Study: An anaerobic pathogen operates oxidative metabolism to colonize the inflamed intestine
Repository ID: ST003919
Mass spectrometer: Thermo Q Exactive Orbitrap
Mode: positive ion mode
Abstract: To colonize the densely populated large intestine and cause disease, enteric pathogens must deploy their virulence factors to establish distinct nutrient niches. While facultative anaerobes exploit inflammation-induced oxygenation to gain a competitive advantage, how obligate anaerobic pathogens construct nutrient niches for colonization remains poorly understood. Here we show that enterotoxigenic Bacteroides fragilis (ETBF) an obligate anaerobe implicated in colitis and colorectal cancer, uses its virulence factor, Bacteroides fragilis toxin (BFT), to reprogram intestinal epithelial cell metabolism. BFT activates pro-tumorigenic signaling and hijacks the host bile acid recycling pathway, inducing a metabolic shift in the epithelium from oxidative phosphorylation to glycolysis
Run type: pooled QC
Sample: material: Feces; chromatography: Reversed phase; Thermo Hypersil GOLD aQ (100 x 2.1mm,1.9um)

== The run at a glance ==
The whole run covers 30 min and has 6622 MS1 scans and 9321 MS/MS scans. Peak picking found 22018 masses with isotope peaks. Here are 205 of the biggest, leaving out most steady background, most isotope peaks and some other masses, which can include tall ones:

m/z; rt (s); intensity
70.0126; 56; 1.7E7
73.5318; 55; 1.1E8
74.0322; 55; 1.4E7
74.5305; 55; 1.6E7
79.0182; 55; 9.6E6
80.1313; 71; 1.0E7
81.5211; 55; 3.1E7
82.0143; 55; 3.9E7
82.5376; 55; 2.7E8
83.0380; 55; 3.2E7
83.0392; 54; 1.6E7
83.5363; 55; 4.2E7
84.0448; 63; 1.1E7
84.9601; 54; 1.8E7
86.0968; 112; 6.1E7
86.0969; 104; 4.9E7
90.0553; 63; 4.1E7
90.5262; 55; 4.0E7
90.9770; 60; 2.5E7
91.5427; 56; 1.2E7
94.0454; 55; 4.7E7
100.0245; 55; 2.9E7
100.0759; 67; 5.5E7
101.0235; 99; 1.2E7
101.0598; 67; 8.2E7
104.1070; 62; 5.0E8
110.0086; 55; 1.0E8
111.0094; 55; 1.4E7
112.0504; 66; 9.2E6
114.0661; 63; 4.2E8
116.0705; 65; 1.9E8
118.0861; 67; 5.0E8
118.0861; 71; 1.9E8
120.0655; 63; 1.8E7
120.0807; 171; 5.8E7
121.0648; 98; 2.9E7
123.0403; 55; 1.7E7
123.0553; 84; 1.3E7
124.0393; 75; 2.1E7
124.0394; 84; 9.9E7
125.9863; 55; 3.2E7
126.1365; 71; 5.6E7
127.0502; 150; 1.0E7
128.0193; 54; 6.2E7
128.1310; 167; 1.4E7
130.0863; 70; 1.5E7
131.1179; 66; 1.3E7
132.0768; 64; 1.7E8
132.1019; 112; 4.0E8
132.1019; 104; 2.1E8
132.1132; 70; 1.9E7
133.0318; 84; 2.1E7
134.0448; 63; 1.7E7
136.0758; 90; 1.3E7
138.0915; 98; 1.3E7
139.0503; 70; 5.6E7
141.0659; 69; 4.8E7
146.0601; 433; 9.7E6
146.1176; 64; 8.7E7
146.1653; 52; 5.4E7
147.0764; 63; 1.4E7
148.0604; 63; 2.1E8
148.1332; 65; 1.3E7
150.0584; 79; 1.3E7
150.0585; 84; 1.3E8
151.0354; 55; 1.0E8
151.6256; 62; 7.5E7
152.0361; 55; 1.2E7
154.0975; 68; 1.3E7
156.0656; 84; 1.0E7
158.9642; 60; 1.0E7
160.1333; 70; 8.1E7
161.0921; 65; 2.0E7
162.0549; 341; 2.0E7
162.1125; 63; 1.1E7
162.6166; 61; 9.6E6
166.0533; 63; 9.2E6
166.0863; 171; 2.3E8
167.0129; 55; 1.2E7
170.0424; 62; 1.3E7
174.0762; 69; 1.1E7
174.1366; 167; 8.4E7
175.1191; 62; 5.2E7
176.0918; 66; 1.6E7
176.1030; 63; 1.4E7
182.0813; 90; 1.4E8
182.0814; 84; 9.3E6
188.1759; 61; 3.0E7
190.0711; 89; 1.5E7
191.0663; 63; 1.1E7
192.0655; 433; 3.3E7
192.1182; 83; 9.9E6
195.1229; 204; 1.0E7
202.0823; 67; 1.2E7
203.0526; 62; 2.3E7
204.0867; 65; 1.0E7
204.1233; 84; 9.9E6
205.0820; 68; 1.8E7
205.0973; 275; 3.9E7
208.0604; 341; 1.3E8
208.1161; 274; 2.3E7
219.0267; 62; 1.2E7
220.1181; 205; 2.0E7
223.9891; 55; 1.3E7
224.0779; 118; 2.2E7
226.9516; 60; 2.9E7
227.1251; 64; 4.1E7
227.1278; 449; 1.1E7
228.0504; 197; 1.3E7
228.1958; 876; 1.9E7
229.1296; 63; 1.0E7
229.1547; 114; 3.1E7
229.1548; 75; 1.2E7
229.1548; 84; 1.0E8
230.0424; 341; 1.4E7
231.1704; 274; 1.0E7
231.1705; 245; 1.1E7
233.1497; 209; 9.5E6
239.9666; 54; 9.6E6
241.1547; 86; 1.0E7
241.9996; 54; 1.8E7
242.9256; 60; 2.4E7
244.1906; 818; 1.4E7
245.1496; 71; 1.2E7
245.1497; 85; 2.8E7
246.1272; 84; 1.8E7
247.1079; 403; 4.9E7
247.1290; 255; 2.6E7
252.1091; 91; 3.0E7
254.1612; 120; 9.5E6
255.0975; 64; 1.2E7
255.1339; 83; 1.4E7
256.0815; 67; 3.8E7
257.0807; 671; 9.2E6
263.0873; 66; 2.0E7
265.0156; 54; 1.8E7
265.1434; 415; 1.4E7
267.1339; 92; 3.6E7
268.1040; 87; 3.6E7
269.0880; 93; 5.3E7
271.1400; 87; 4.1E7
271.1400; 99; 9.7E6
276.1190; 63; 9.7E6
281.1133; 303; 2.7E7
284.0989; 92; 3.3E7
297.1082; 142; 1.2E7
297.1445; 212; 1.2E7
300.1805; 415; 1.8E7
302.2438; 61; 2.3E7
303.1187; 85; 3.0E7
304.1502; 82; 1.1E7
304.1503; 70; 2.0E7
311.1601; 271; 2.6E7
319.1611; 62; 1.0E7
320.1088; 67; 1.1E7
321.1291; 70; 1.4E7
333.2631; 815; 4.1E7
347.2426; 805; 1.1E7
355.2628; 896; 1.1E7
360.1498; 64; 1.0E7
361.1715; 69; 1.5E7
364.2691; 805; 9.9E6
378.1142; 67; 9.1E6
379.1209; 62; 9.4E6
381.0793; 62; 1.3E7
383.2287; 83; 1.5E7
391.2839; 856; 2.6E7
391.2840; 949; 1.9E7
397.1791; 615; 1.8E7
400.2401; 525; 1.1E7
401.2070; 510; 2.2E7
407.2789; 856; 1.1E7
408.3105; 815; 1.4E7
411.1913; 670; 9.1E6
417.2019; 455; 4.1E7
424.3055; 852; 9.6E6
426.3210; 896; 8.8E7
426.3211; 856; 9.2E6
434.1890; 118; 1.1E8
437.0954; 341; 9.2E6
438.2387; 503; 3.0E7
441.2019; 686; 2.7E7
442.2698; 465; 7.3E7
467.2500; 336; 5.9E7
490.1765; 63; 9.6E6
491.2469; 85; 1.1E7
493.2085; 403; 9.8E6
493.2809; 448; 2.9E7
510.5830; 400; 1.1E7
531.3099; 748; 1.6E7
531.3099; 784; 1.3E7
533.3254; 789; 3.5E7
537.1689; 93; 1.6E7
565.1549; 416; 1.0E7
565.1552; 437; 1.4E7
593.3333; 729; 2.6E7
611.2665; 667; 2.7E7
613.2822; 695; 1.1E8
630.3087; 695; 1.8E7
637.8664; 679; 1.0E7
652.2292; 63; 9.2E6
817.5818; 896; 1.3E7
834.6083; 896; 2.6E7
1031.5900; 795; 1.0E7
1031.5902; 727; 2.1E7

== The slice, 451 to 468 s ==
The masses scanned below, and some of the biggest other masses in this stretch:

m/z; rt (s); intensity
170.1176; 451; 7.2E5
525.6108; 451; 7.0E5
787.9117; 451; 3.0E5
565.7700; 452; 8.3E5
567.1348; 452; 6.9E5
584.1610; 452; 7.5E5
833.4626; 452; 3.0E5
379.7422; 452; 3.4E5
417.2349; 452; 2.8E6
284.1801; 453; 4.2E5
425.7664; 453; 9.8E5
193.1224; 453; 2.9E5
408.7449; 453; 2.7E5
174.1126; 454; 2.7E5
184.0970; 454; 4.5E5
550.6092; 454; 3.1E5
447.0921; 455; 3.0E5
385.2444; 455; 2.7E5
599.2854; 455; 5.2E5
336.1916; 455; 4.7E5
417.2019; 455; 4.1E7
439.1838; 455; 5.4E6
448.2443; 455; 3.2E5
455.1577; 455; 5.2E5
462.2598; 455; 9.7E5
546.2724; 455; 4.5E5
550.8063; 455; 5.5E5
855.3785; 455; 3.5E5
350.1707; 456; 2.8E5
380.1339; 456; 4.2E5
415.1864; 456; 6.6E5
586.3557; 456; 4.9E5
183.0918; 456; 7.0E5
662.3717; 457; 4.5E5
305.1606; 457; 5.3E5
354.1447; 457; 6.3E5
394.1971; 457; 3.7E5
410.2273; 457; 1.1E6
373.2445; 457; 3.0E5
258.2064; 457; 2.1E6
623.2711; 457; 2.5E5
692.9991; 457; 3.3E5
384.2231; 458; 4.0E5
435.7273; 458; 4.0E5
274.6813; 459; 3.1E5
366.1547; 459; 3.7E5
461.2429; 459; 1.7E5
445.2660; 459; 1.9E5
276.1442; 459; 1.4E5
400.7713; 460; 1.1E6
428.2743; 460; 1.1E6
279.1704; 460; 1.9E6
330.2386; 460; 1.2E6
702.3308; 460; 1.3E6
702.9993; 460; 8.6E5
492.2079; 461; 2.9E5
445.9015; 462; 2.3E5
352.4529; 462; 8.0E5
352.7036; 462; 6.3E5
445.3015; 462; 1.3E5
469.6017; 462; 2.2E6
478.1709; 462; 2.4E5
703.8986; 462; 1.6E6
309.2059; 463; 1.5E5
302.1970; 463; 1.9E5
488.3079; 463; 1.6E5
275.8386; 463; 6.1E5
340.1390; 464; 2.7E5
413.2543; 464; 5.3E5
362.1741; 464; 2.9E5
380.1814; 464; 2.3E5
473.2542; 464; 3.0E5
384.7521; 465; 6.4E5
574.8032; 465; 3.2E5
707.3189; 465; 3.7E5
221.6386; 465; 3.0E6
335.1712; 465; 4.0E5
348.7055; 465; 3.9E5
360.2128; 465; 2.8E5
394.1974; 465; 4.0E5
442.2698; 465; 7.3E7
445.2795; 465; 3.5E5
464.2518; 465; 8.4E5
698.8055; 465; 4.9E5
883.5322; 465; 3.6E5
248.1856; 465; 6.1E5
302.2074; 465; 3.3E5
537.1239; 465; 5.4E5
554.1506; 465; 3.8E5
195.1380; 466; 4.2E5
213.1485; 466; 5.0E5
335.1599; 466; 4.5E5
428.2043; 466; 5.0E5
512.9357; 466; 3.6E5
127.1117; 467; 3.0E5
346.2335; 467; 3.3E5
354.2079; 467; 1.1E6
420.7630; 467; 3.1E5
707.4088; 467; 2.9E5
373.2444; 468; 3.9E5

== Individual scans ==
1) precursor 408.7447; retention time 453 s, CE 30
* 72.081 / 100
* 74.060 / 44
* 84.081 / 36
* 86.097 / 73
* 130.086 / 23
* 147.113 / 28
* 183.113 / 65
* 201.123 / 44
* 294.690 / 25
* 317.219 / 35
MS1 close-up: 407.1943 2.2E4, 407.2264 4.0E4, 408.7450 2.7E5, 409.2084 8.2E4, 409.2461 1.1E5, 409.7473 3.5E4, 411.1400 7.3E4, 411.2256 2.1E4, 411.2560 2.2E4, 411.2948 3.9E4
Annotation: Small ions: 147.113 C6H15N2O2+, 86.097 C5H12N+, 84.081 C5H10N+, 74.060 C3H8NO+, 72.081 C4H10N+. Commonly read as 86.097 (leucine or isoleucine immonium), 84.081 (lysine or pipecolate immonium), though other structures fit. Formula: undetermined. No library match.

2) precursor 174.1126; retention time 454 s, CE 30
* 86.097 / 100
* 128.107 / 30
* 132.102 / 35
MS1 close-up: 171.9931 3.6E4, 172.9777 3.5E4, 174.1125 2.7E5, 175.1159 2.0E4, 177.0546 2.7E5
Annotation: Precursor loses C2H2O to 132.102, CH2O2 to 128.107. Fragments: 132.102 C6H14NO2+, 128.107 C7H14NO+, 86.097 C5H12N+. [M+H]+ of C8H15NO3; a weak lead is N-acetyl-l-leucine, CC(=O)NC(CC(C)C)C(=O)O or something close to it. Confidence 0.63.

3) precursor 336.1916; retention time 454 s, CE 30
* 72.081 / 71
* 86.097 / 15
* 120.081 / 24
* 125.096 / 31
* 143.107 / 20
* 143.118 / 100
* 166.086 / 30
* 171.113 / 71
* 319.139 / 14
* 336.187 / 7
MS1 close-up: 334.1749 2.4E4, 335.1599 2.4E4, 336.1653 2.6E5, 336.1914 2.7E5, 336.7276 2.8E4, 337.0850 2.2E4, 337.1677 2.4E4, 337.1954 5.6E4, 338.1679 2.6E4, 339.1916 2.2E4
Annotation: [M+H]+ of C17H25N3O4; a weak lead is Ala-Val-Phe, CC(N)C(=O)NC(C(=O)NC(Cc1ccccc1)C(=O)O)C(C)C or something close to it. Confidence 0.53. The spectrum may be mixed.
Candidates for C17H25N3O4 [M+H]+, with the chance of each: 25% Ala-Val-Phe, CC(N)C(=O)NC(C(=O)NC(Cc1ccccc1)C(=O)O)C(C)C | 7% Val-Ala-Phe, CC(NC(=O)C(N)C(C)C)C(=O)NC(Cc1ccccc1)C(=O)O | 68% other

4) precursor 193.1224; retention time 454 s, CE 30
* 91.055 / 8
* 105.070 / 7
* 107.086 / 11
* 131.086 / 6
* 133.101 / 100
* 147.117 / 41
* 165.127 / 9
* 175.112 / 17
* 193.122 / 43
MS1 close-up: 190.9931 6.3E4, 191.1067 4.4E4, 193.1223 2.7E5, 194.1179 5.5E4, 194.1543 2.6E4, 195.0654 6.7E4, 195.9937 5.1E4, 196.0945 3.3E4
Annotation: Precursor loses H2O to 175.112, CH2O2 to 147.117, C2H4O2 to 133.101. Fragment formulas: 175.112 C12H15O+, 147.117 C11H15+, 133.101 C10H13+, 107.086 C8H11+. [M+H-H2O]+ of C12H18O3; probably Jasmonic acid, CCC=CCC1C(=O)CCC1CC(=O)O or a near isomer. Confidence 0.82.
Candidates for C12H18O3 [M+H-H2O]+, with the chance of each: 38% Jasmonic acid, CCC=CCC1C(=O)CCC1CC(=O)O | 62% other

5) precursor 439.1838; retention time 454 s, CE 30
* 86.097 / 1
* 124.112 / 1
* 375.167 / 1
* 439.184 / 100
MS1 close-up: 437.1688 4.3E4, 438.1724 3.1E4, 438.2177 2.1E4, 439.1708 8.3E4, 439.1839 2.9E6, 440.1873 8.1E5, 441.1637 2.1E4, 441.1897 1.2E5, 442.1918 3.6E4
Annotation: Ion C22H28N2NaO6+, likely [M+Na]+ of C22H28N2O6; structure open. Another ion of the same compound would help confirm this. Confidence 0.93.

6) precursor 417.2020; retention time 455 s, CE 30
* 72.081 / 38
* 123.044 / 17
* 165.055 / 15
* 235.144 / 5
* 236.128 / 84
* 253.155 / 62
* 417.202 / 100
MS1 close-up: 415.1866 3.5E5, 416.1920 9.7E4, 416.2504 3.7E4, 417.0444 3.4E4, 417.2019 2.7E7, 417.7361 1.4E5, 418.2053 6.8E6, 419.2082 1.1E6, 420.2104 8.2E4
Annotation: Comes out with scan 5, and the two masses fit one molecule, C22H28N2O6, as [M+Na]+ there and [M+H]+ here. That would make the ion C22H29N2O6+.

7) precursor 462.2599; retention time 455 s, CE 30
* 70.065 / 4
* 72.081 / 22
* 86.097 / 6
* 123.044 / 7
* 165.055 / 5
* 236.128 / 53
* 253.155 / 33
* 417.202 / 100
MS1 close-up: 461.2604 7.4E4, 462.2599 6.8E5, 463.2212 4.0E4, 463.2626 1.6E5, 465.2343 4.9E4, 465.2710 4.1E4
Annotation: Precursor loses C2H7N to 417.202. Fragment formulas: 417.202 C22H29N2O6+, 253.155 C13H21N2O3+, 236.128 C13H18NO3+. Tentative composition C24H36N3O6+. Confidence 0.63.

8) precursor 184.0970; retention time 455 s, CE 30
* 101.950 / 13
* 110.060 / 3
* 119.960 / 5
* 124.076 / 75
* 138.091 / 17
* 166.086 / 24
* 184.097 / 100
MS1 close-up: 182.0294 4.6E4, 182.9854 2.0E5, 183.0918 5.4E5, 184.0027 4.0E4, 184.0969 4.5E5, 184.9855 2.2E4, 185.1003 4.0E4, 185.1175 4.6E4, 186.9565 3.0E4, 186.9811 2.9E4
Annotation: Assigned product ions: 166.086 C9H12NO2+, 138.091 C8H12NO+, 124.076 C7H10NO+, 110.060 C6H8NO+. Ion C9H14NO3+, likely [M+H]+ of C9H13NO3; structure open. Confidence 0.89.
Candidates for C9H13NO3 [M+H]+, with the chance of each: 7% CC1(C)OC(=O)C2C(=O)NCCC21 | 4% O=C(O)CC12CCCN1C(=O)CC2 (in silico) | 89% other

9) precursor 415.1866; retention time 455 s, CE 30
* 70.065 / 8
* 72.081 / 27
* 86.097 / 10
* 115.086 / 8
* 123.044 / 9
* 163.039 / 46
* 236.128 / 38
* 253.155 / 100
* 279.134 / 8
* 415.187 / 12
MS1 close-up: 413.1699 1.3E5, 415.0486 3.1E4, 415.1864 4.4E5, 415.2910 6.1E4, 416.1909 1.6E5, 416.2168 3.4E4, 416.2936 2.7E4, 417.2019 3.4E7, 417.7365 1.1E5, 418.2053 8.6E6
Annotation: Assigned ions: 253.155 C13H21N2O3+, 236.128 C13H18NO3+, 163.039 C9H7O3+, 123.044 C7H7O2+, 86.097 C5H12N+, 72.081 C4H10N+. Ion C22H27N2O6+, likely [M+H]+ of C22H26N2O6; structure open. Confidence 0.99.
Candidates for C22H26N2O6 [M+H]+, with the chance of each: 22% O=C(C=Cc1ccc(O)c(O)c1)NCCCCNC(=O)CCc1ccc(O)c(O)c1 (in silico) | 78% other

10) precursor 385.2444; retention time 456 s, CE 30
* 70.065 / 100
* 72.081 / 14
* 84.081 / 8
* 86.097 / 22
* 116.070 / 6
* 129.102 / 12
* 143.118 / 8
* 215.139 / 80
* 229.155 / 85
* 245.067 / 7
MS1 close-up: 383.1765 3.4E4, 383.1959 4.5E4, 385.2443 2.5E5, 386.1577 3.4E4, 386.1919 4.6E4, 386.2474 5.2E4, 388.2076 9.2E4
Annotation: Peaks explained: 229.155 C11H21N2O3+, 215.139 C10H19N2O3+, 86.097 C5H12N+, 70.065 C4H8N+. Composition C18H33N4O5+; not identified further. Confidence 1.00.

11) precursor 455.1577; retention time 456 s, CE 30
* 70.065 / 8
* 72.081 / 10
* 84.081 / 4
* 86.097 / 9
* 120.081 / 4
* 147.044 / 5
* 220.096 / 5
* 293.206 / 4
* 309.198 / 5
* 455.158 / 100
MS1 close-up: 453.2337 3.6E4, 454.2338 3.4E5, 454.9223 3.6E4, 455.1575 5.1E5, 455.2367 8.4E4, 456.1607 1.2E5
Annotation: Elutes with scan 5, and the two masses fit one molecule, C22H28N2O6, as [M+Na]+ there and [M+K]+ here. So this ion is probably C22H28KN2O6+.

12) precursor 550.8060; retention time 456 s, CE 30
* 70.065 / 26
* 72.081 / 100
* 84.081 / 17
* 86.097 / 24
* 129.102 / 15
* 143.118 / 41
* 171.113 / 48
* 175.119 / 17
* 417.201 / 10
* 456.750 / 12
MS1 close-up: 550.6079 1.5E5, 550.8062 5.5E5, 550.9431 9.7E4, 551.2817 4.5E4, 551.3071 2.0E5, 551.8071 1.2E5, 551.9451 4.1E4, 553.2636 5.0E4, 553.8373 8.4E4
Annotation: Small ions: 171.113 C8H15N2O2+, 143.118 C7H15N2O+, 84.081 C5H10N+, 72.081 C4H10N+, 70.065 C4H8N+. Commonly read as 84.081 (lysine or pipecolate immonium), 70.065 (proline immonium), though other structures fit. Formula: undetermined. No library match.

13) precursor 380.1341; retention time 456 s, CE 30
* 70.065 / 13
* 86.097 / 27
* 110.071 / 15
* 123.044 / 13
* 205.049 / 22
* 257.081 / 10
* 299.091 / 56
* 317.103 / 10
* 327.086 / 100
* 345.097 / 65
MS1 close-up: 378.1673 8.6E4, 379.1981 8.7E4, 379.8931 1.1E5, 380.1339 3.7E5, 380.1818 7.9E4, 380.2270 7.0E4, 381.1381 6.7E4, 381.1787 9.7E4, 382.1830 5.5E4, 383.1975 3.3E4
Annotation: Assigned ions: 345.097 C18H17O7+, 327.086 C18H15O6+, 299.091 C17H15O5+. Composition C18H22NO8+; not identified further. Confidence 0.97.

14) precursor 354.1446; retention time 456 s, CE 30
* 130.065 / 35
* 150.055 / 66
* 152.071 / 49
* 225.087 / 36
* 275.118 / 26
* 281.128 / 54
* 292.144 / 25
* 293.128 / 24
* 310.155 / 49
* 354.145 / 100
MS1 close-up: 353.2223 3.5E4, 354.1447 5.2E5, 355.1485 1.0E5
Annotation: Fragments: 281.128 C17H17N2O2+, 152.071 C8H10NO2+, 150.055 C8H8NO2+. Ion C19H20N3O4+, likely [M+H]+ of C19H19N3O4; structure open. Confidence 0.86.
Candidates for C19H19N3O4 [M+H]+, with the chance of each: 36% Cc1ncc(CO)c(C2NC(C(=O)O)Cc3c2[nH]c2ccccc32)c1O | 9% Cc1ncc(CO)c(C=NC(Cc2c[nH]c3ccccc23)C(=O)O)c1O | 3% O=C(O)C1=CC(=CC=NC(Cc2c[nH]c3ccccc23)C(=O)O)CCN1 | 52% other

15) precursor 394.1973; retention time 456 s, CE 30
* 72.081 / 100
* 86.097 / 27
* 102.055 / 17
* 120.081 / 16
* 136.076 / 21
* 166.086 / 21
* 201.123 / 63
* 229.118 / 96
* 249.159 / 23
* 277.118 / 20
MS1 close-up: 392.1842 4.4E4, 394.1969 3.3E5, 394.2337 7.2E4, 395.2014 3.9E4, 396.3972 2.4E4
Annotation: Fragment formulas: 229.118 C10H17N2O4+, 72.081 C4H10N+. [M+H]+ of C19H27N3O6; a weak lead is Val-Glu-Phe, CC(C)C(N)C(=O)NC(CCC(=O)O)C(=O)NC(Cc1ccccc1)C(=O)O or something close to it. Confidence 0.69. Class: Carboxylic acids and derivatives.

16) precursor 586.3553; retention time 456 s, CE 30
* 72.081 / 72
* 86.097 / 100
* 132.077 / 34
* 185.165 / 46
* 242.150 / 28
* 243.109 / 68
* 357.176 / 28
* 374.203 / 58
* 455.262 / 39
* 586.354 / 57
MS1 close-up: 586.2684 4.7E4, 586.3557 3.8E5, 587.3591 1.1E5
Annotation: Assigned product ions: 455.262 C20H35N6O6+, 374.203 C15H28N5O6+, 185.165 C10H21N2O+, 132.077 C4H10N3O2+, 86.097 C5H12N+, 72.081 C4H10N+. [M+H]+ of C26H47N7O8; a weak lead is CC(C)CC(N)C(=O)NC(CC(C)C)C(=O)NC(C(=O)NC(CCC(N)=O)C(=O)NC(CC(N)=O)C(=O)O)C(C)C or something close to it. Confidence 0.51. Class: Carboxylic acids and derivatives.

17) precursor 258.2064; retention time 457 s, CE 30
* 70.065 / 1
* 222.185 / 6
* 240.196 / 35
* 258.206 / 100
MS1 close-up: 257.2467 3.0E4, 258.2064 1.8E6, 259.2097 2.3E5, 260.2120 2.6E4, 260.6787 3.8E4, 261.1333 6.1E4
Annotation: Peaks explained: 240.196 C14H26NO2+, 222.185 C14H24NO+, 70.065 C4H8N+. Ion C14H28NO3+, likely [M+H]+ of C14H27NO3; structure open. Confidence 0.95.
Candidates for C14H27NO3 [M+H]+, with the chance of each: 21% CC1NC(CCCCCCCC(=O)O)CCC1O | 79% other

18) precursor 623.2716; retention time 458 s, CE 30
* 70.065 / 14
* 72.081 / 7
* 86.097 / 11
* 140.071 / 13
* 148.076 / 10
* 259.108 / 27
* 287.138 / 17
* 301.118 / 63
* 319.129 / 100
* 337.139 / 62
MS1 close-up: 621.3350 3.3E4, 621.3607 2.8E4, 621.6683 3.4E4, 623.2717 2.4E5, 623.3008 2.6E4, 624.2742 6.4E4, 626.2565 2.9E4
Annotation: C35H38F3N2O5+ fits the precursor's mass; [M+H]+ of C35H37F3N2O5. Structure not assigned.

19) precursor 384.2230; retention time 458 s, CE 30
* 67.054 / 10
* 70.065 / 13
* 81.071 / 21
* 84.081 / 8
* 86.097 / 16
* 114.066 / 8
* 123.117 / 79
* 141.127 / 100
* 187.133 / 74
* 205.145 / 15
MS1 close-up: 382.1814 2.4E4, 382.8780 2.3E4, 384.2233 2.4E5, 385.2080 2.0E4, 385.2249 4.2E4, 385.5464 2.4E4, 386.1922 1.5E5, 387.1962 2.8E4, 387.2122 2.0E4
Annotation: Fragments: 141.127 C9H17O+, 123.117 C9H15+. Ion C16H34NO9+, likely [M+NH4]+ of C16H30O9; structure open. Confidence 0.99.

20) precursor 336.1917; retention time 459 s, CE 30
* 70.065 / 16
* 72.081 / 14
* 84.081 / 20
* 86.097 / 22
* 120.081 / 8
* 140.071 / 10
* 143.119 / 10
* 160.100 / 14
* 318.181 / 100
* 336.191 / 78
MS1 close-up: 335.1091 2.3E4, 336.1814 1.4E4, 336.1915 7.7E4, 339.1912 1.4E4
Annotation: Fragment formulas: 318.181 C17H24N3O3+, 143.119 C7H15N2O+, 86.097 C5H12N+, 84.081 C5H10N+, 72.081 C4H10N+, 70.065 C4H8N+. Tentative composition C17H26N3O4+. Confidence 0.81.

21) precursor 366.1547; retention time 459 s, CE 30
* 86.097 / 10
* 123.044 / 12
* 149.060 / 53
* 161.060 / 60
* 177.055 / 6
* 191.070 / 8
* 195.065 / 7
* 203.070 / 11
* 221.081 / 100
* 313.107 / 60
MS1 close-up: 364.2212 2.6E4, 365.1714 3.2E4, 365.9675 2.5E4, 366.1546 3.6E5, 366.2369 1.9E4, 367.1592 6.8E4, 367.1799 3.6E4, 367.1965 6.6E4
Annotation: Peaks explained: 313.107 C18H17O5+, 221.081 C12H13O4+. Ion C18H24NO7+, likely [M+NH4]+ of C18H20O7; structure open. Confidence 0.98.

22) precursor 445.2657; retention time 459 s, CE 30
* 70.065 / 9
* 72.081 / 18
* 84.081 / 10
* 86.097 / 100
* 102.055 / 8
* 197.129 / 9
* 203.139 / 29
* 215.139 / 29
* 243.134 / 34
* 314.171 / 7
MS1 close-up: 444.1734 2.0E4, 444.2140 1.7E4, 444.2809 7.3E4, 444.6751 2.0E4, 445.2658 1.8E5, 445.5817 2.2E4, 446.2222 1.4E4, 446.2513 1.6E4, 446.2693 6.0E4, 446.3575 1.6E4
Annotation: Assigned product ions: 243.134 C11H19N2O4+, 86.097 C5H12N+. Ion C20H37N4O7+, likely [M+H]+ of C20H36N4O7; structure open. Confidence 0.91.
Candidates for C20H36N4O7 [M+H]+, with the chance of each: 10% CCC(C)C(NC(=O)C(C)NC(=O)C(CCC(=O)O)NC(=O)C(N)CC(C)C)C(=O)O (in silico) | 90% other

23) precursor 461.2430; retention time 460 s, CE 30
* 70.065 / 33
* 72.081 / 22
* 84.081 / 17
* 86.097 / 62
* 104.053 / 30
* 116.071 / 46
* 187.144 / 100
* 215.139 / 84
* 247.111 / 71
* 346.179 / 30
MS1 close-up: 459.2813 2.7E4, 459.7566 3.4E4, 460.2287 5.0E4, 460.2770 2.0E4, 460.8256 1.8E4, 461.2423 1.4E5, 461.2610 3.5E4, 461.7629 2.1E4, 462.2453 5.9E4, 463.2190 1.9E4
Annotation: Assigned product ions: 346.179 C15H28N3O4S+, 215.139 C10H19N2O3+, 187.144 C9H19N2O2+, 116.071 C5H10NO2+, 86.097 C5H12N+, 70.065 C4H8N+. Ion C20H37N4O6S+, likely [M+H]+ of C20H36N4O6S; structure open. Confidence 0.98. Class: Carboxylic acids and derivatives.
Candidates for C20H36N4O6S [M+H]+, with the chance of each: 14% CCC(C)C(NC(=O)C(N)C(C)O)C(=O)NC(CCSC)C(=O)N1CCCC1C(=O)O (in silico) | 86% other

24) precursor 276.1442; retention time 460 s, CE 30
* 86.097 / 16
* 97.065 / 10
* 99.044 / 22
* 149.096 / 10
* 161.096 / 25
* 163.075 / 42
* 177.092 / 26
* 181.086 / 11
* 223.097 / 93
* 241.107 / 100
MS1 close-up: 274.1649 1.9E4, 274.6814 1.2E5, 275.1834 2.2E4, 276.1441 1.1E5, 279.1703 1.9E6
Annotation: Assigned ions: 241.107 C12H17O5+, 223.097 C12H15O4+, 163.075 C10H11O2+. Ion C12H22NO6+, likely [M+NH4]+ of C12H18O6; structure open. Confidence 0.84.

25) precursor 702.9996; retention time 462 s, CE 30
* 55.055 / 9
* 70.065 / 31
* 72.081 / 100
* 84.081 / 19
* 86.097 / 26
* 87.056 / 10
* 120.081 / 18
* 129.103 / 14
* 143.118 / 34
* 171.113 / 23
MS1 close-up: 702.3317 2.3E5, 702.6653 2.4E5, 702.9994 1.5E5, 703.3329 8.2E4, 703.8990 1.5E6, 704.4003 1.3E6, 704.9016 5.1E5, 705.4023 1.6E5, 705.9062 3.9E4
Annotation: Small ions: 171.113 C8H15N2O2+, 143.118 C7H15N2O+, 86.097 C5H12N+, 72.081 C4H10N+, 70.065 C4H8N+. Commonly read as 86.097 (leucine or isoleucine immonium), 70.065 (proline immonium), though other structures fit. Formula: undetermined. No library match. The spectrum may be mixed.

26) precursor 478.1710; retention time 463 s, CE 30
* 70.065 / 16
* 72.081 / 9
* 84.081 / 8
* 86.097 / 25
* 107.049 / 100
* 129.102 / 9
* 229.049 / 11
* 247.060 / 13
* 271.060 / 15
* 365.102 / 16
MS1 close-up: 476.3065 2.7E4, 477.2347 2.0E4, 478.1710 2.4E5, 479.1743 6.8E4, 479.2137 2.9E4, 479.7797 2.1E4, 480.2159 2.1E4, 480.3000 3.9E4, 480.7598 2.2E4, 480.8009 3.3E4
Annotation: Peaks explained: 365.102 C21H17O6+, 271.060 C15H11O5+, 247.060 C13H11O5+, 107.049 C7H7O+. Composition C23H28NO10+; not identified further. Confidence 0.98.

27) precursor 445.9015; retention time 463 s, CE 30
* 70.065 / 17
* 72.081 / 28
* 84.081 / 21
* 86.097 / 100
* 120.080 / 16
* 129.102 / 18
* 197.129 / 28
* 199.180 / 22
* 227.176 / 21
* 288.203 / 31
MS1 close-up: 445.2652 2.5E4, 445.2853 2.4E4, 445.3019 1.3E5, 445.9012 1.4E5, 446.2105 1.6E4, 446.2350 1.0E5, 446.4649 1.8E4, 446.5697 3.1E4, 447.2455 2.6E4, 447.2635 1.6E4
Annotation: Small ions: 129.102 C6H13N2O+, 86.097 C5H12N+, 84.081 C5H10N+, 72.081 C4H10N+, 70.065 C4H8N+. Commonly read as 86.097 (leucine or isoleucine immonium), 84.081 (lysine or pipecolate immonium), 70.065 (proline immonium), though other structures fit. Formula: undetermined. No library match. The spectrum may be mixed.

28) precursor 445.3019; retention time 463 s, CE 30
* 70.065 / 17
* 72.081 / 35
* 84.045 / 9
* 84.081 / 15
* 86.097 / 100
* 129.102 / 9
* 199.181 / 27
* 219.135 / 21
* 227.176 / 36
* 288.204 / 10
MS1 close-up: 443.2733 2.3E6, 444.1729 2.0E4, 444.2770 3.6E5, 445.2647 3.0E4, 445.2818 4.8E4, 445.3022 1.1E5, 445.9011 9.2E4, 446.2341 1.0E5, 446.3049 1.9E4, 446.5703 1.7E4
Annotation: Fragment formulas: 227.176 C12H23N2O2+, 86.097 C5H12N+. Ion C21H41N4O6+, likely [M+H]+ of C21H40N4O6; structure open. Confidence 0.95.

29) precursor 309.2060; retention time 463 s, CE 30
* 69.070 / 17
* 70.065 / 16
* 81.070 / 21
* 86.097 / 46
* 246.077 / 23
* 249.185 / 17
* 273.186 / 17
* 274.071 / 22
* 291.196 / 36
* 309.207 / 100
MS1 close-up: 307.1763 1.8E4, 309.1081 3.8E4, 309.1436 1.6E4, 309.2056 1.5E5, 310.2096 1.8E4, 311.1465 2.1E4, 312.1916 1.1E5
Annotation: Precursor loses H2O to 291.196, 2 H2O to 273.186, C2H4O2 to 249.185. Small ions: 86.097 C5H12N+, 81.070 C6H9+, 70.065 C4H8N+, 69.070 C5H9+. Commonly read as 86.097 (leucine or isoleucine immonium), 70.065 (proline immonium), though other structures fit. Formula: undetermined. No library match.

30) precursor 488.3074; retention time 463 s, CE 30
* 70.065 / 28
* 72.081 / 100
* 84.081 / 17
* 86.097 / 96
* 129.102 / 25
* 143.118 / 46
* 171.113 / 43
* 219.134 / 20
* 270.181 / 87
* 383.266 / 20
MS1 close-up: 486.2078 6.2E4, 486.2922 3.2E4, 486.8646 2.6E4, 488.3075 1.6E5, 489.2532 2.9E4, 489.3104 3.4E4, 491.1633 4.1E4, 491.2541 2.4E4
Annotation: Assigned product ions: 86.097 C5H12N+, 72.081 C4H10N+. Ion C22H42N5O7+, likely [M+H]+ of C22H41N5O7; structure open. Confidence 0.98.

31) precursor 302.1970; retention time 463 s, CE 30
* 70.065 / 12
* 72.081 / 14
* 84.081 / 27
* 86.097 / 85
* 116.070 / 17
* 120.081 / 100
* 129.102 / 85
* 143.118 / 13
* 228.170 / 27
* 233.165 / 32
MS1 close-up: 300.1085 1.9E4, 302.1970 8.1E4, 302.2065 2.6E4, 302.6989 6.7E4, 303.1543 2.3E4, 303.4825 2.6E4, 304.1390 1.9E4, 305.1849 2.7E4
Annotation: Tentative composition C15H28NO5+. The call may need more than this one scan. Confidence 0.53. The spectrum may be mixed.

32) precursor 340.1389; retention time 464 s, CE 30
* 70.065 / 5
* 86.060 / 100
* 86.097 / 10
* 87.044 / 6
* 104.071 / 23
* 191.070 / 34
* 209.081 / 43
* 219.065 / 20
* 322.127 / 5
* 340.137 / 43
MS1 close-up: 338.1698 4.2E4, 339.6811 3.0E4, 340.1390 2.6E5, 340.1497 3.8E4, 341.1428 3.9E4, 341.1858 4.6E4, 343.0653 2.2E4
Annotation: Assigned ions: 209.081 C11H13O4+, 86.060 C4H8NO+. Ion C16H22NO7+, likely [M+H]+ of C16H21NO7; structure open. Confidence 0.93.

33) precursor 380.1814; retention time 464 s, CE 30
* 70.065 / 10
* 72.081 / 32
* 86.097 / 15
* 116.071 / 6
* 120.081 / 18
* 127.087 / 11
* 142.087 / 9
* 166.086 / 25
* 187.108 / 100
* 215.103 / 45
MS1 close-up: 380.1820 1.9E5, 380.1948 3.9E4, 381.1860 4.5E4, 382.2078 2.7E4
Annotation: Fragment formulas: 215.103 C9H15N2O4+, 187.108 C8H15N2O3+. [M+H]+ of C18H25N3O6; a weak lead is Asp-Val-Phe, CC(C)C(NC(=O)C(N)CC(=O)O)C(=O)NC(Cc1ccccc1)C(=O)O or something close to it. Confidence 0.67. Class: Polypeptides.

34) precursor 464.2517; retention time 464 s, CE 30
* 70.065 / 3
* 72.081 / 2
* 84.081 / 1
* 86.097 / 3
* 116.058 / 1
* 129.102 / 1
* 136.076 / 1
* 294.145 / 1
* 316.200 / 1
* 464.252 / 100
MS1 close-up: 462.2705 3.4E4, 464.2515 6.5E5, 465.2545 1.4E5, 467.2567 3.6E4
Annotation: Ion C25H35N3NaO4+, likely [M+Na]+ of C25H35N3O4; structure open. Another ion of the same compound would help confirm this. Confidence 0.91.

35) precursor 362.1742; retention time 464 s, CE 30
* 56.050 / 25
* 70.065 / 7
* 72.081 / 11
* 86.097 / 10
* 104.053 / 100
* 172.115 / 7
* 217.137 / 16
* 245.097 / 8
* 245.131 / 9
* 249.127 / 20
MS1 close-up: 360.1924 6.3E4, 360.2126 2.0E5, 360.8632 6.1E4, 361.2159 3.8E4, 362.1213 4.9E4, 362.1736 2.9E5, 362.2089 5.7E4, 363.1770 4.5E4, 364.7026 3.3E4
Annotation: Assigned product ions: 249.127 C10H21N2O3S+, 217.137 C10H21N2OS+, 104.053 C4H10NS+, 86.097 C5H12N+, 72.081 C4H10N+, 56.050 C3H6N+. Ion C15H28N3O5S+, likely [M+H]+ of C15H27N3O5S; structure open. Confidence 0.98.
Candidates for C15H27N3O5S [M+H]+, with the chance of each: 15% CSCCC(NC(=O)C(C)NC(C)=O)C(=O)NC(C(=O)O)C(C)C (in silico) | 85% other

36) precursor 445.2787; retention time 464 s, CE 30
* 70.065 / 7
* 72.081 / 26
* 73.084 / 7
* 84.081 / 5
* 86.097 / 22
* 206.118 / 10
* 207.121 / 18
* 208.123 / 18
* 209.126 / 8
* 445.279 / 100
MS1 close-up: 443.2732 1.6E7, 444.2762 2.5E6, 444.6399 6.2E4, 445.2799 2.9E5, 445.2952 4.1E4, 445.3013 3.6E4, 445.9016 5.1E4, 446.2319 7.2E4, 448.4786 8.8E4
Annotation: Small ions: 86.097 C5H12N+, 72.081 C4H10N+, 70.065 C4H8N+. Commonly read as 86.097 (leucine or isoleucine immonium), 70.065 (proline immonium), though other structures fit. Candidate ion formulas, none certain: C22H38N4NaO4+, score 0.12. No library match.

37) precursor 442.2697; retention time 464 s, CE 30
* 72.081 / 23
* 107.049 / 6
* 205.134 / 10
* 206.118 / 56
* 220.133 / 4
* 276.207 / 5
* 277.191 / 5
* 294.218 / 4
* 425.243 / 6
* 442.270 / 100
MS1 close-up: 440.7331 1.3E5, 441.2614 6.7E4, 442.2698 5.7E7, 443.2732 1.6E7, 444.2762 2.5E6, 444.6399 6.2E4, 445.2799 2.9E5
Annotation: Appears at about the same time as scan 34, and together they fit one molecule, C25H35N3O4, as [M+Na]+ there and [M+H]+ here. So this ion is probably C25H36N3O4+.
Candidates for C25H35N3O4 [M+H]+, with the chance of each: 17% NCCCCN(CCCNC(=O)CCc1ccc(O)cc1)C(=O)CCc1ccc(O)cc1 (in silico) | 3% O=C(CCc1ccc(O)cc1)NCCCCNCCCNC(=O)CCc1ccc(O)cc1 (in silico) | 80% other

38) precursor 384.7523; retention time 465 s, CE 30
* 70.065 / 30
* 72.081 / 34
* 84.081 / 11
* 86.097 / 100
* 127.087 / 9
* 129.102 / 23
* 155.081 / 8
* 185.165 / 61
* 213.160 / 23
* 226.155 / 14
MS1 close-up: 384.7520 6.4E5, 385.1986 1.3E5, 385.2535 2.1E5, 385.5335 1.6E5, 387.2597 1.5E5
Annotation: Small ions: 129.102 C6H13N2O+, 86.097 C5H12N+, 84.081 C5H10N+, 72.081 C4H10N+, 70.065 C4H8N+. Commonly read as 86.097 (leucine or isoleucine immonium), 70.065 (proline immonium), though other structures fit. Formula: undetermined. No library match.

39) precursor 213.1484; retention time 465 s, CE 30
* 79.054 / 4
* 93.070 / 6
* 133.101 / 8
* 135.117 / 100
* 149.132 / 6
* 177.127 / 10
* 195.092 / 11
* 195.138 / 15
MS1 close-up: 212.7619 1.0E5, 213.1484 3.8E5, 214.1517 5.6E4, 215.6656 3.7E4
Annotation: Peaks explained: 195.138 C12H19O2+, 177.127 C12H17O+, 135.117 C10H15+. Composition C12H21O3+; not identified further. Confidence 1.00.

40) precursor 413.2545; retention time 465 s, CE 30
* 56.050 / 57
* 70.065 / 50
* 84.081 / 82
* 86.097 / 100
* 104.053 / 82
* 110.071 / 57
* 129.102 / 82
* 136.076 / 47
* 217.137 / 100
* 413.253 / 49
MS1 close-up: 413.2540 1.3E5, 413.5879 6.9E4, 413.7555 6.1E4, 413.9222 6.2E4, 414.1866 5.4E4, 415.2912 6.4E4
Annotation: Small ions: 129.102 C6H13N2O+, 110.071 C5H8N3+, 86.097 C5H12N+, 84.081 C5H10N+, 56.050 C3H6N+. Commonly read as 110.071 (histidine immonium), 86.097 (leucine or isoleucine immonium), 84.081 (lysine or pipecolate immonium), though other structures fit. Formula: undetermined. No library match.

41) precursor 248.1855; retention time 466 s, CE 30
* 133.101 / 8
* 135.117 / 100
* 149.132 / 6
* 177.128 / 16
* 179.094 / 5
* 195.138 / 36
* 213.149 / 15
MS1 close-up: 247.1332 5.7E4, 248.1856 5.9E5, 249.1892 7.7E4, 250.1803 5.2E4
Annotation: Assigned product ions: 213.149 C12H21O3+, 195.138 C12H19O2+, 177.128 C12H17O+, 149.132 C11H17+, 135.117 C10H15+, 133.101 C10H13+. Composition C12H26NO4+; not identified further. Confidence 0.99.

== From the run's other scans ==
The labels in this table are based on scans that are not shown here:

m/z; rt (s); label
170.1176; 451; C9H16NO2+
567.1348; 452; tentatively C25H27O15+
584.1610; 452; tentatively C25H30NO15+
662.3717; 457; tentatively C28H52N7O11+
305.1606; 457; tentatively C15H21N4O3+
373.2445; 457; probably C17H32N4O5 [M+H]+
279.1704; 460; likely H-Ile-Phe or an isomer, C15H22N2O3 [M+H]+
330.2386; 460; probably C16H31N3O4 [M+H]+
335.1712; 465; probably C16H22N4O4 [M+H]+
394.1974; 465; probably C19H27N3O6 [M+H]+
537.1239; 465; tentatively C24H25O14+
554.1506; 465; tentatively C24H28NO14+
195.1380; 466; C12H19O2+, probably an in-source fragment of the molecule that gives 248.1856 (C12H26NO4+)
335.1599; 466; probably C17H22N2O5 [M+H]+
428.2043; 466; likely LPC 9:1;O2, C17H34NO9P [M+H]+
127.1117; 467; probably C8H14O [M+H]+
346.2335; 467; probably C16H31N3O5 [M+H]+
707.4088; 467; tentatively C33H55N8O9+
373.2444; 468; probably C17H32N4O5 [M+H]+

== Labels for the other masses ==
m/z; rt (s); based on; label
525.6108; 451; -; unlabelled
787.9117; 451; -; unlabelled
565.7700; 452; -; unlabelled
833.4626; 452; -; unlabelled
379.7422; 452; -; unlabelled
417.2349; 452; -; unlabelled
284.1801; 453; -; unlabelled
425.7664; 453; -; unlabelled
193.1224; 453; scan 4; likely Jasmonic acid or an isomer, C12H18O3 [M+H-H2O]+
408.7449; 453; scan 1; unlabelled
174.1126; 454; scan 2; tentatively N-acetyl-l-leucine or an isomer, C8H15NO3 [M+H]+
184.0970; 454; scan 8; probably C9H13NO3 [M+H]+
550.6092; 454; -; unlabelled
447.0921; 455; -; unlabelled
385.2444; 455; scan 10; C18H33N4O5+
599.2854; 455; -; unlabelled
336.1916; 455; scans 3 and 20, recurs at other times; tentatively Ala-Val-Phe or an isomer, C17H25N3O4 [M+H]+ (the spectrum may be mixed) (perhaps background, or a peak's tail)
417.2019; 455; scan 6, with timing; probably [M+H]+ of the molecule that gives 439.1838 (C22H28N2O6)
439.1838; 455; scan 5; probably C22H28N2O6 [M+Na]+
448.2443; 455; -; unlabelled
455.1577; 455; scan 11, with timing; probably [M+K]+ of the molecule that gives 439.1838 (C22H28N2O6)
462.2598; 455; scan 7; tentatively C24H36N3O6+
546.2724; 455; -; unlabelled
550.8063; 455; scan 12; unlabelled
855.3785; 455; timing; probably [2M+Na]+ of the molecule that gives 439.1838 (C22H28N2O6)
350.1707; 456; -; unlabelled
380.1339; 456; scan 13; C18H22NO8+
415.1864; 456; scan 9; probably C22H26N2O6 [M+H]+
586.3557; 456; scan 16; tentatively CC(C)CC(N)C(=O)NC(CC(C)C)C(=O)NC(C(=O)NC(CCC(N)=O)C(=O)NC(CC(N)=O)C(=O)O)C(C)C or an isomer, C26H47N7O8 [M+H]+
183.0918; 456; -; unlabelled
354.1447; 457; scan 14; probably C19H19N3O4 [M+H]+
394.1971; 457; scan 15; tentatively Val-Glu-Phe or an isomer, C19H27N3O6 [M+H]+
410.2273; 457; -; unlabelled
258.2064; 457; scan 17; probably C14H27NO3 [M+H]+
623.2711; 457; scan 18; probably C35H37F3N2O5 [M+H]+
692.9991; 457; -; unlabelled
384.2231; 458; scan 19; probably C16H30O9 [M+NH4]+
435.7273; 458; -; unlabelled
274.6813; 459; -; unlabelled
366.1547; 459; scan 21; probably C18H20O7 [M+NH4]+
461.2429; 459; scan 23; probably C20H36N4O6S [M+H]+
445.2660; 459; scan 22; probably C20H36N4O7 [M+H]+
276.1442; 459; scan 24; probably C12H18O6 [M+NH4]+
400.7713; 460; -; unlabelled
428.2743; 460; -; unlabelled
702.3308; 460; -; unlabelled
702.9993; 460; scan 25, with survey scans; probably an isotope peak of 702.3308
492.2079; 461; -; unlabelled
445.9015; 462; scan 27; unlabelled
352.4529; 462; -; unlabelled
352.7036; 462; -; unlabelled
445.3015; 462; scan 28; probably C21H40N4O6 [M+H]+
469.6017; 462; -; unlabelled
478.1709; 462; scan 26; C23H28NO10+
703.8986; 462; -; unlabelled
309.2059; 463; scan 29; unlabelled
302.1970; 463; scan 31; tentatively C15H28NO5+ (the spectrum may be mixed)
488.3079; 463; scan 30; probably C22H41N5O7 [M+H]+
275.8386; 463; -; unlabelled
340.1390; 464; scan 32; probably C16H21NO7 [M+H]+
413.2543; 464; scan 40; unlabelled
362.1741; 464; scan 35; probably C15H27N3O5S [M+H]+
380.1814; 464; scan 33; tentatively Asp-Val-Phe or an isomer, C18H25N3O6 [M+H]+
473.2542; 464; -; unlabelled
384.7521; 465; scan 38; unlabelled
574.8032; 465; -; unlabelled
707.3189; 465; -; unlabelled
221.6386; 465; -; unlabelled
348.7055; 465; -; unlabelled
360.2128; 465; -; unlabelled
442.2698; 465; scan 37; probably C25H35N3O4 [M+H]+
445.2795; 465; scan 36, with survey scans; probably an isotope peak of 442.2698
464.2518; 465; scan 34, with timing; probably [M+Na]+ of the molecule that gives 442.2698 (C25H35N3O4)
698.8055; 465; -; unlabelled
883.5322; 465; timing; probably [2M+H]+ of the molecule that gives 442.2698 (C25H35N3O4)
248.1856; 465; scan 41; C12H26NO4+
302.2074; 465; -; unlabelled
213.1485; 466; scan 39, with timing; C12H21O3+, probably an in-source fragment of the molecule that gives 248.1856 (C12H26NO4+)
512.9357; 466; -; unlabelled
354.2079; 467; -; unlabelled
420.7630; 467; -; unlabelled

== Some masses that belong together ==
- At 455 s, 4 masses probably come from one molecule, C22H28N2O6: 439.1838 [M+Na]+, 417.2019 [M+H]+, 455.1577 [M+K]+ and 855.3785 [2M+Na]+.
- At 465 s, 3 masses probably come from one molecule, C25H35N3O4: 442.2698 [M+H]+, 464.2518 [M+Na]+ and 883.5322 [2M+H]+.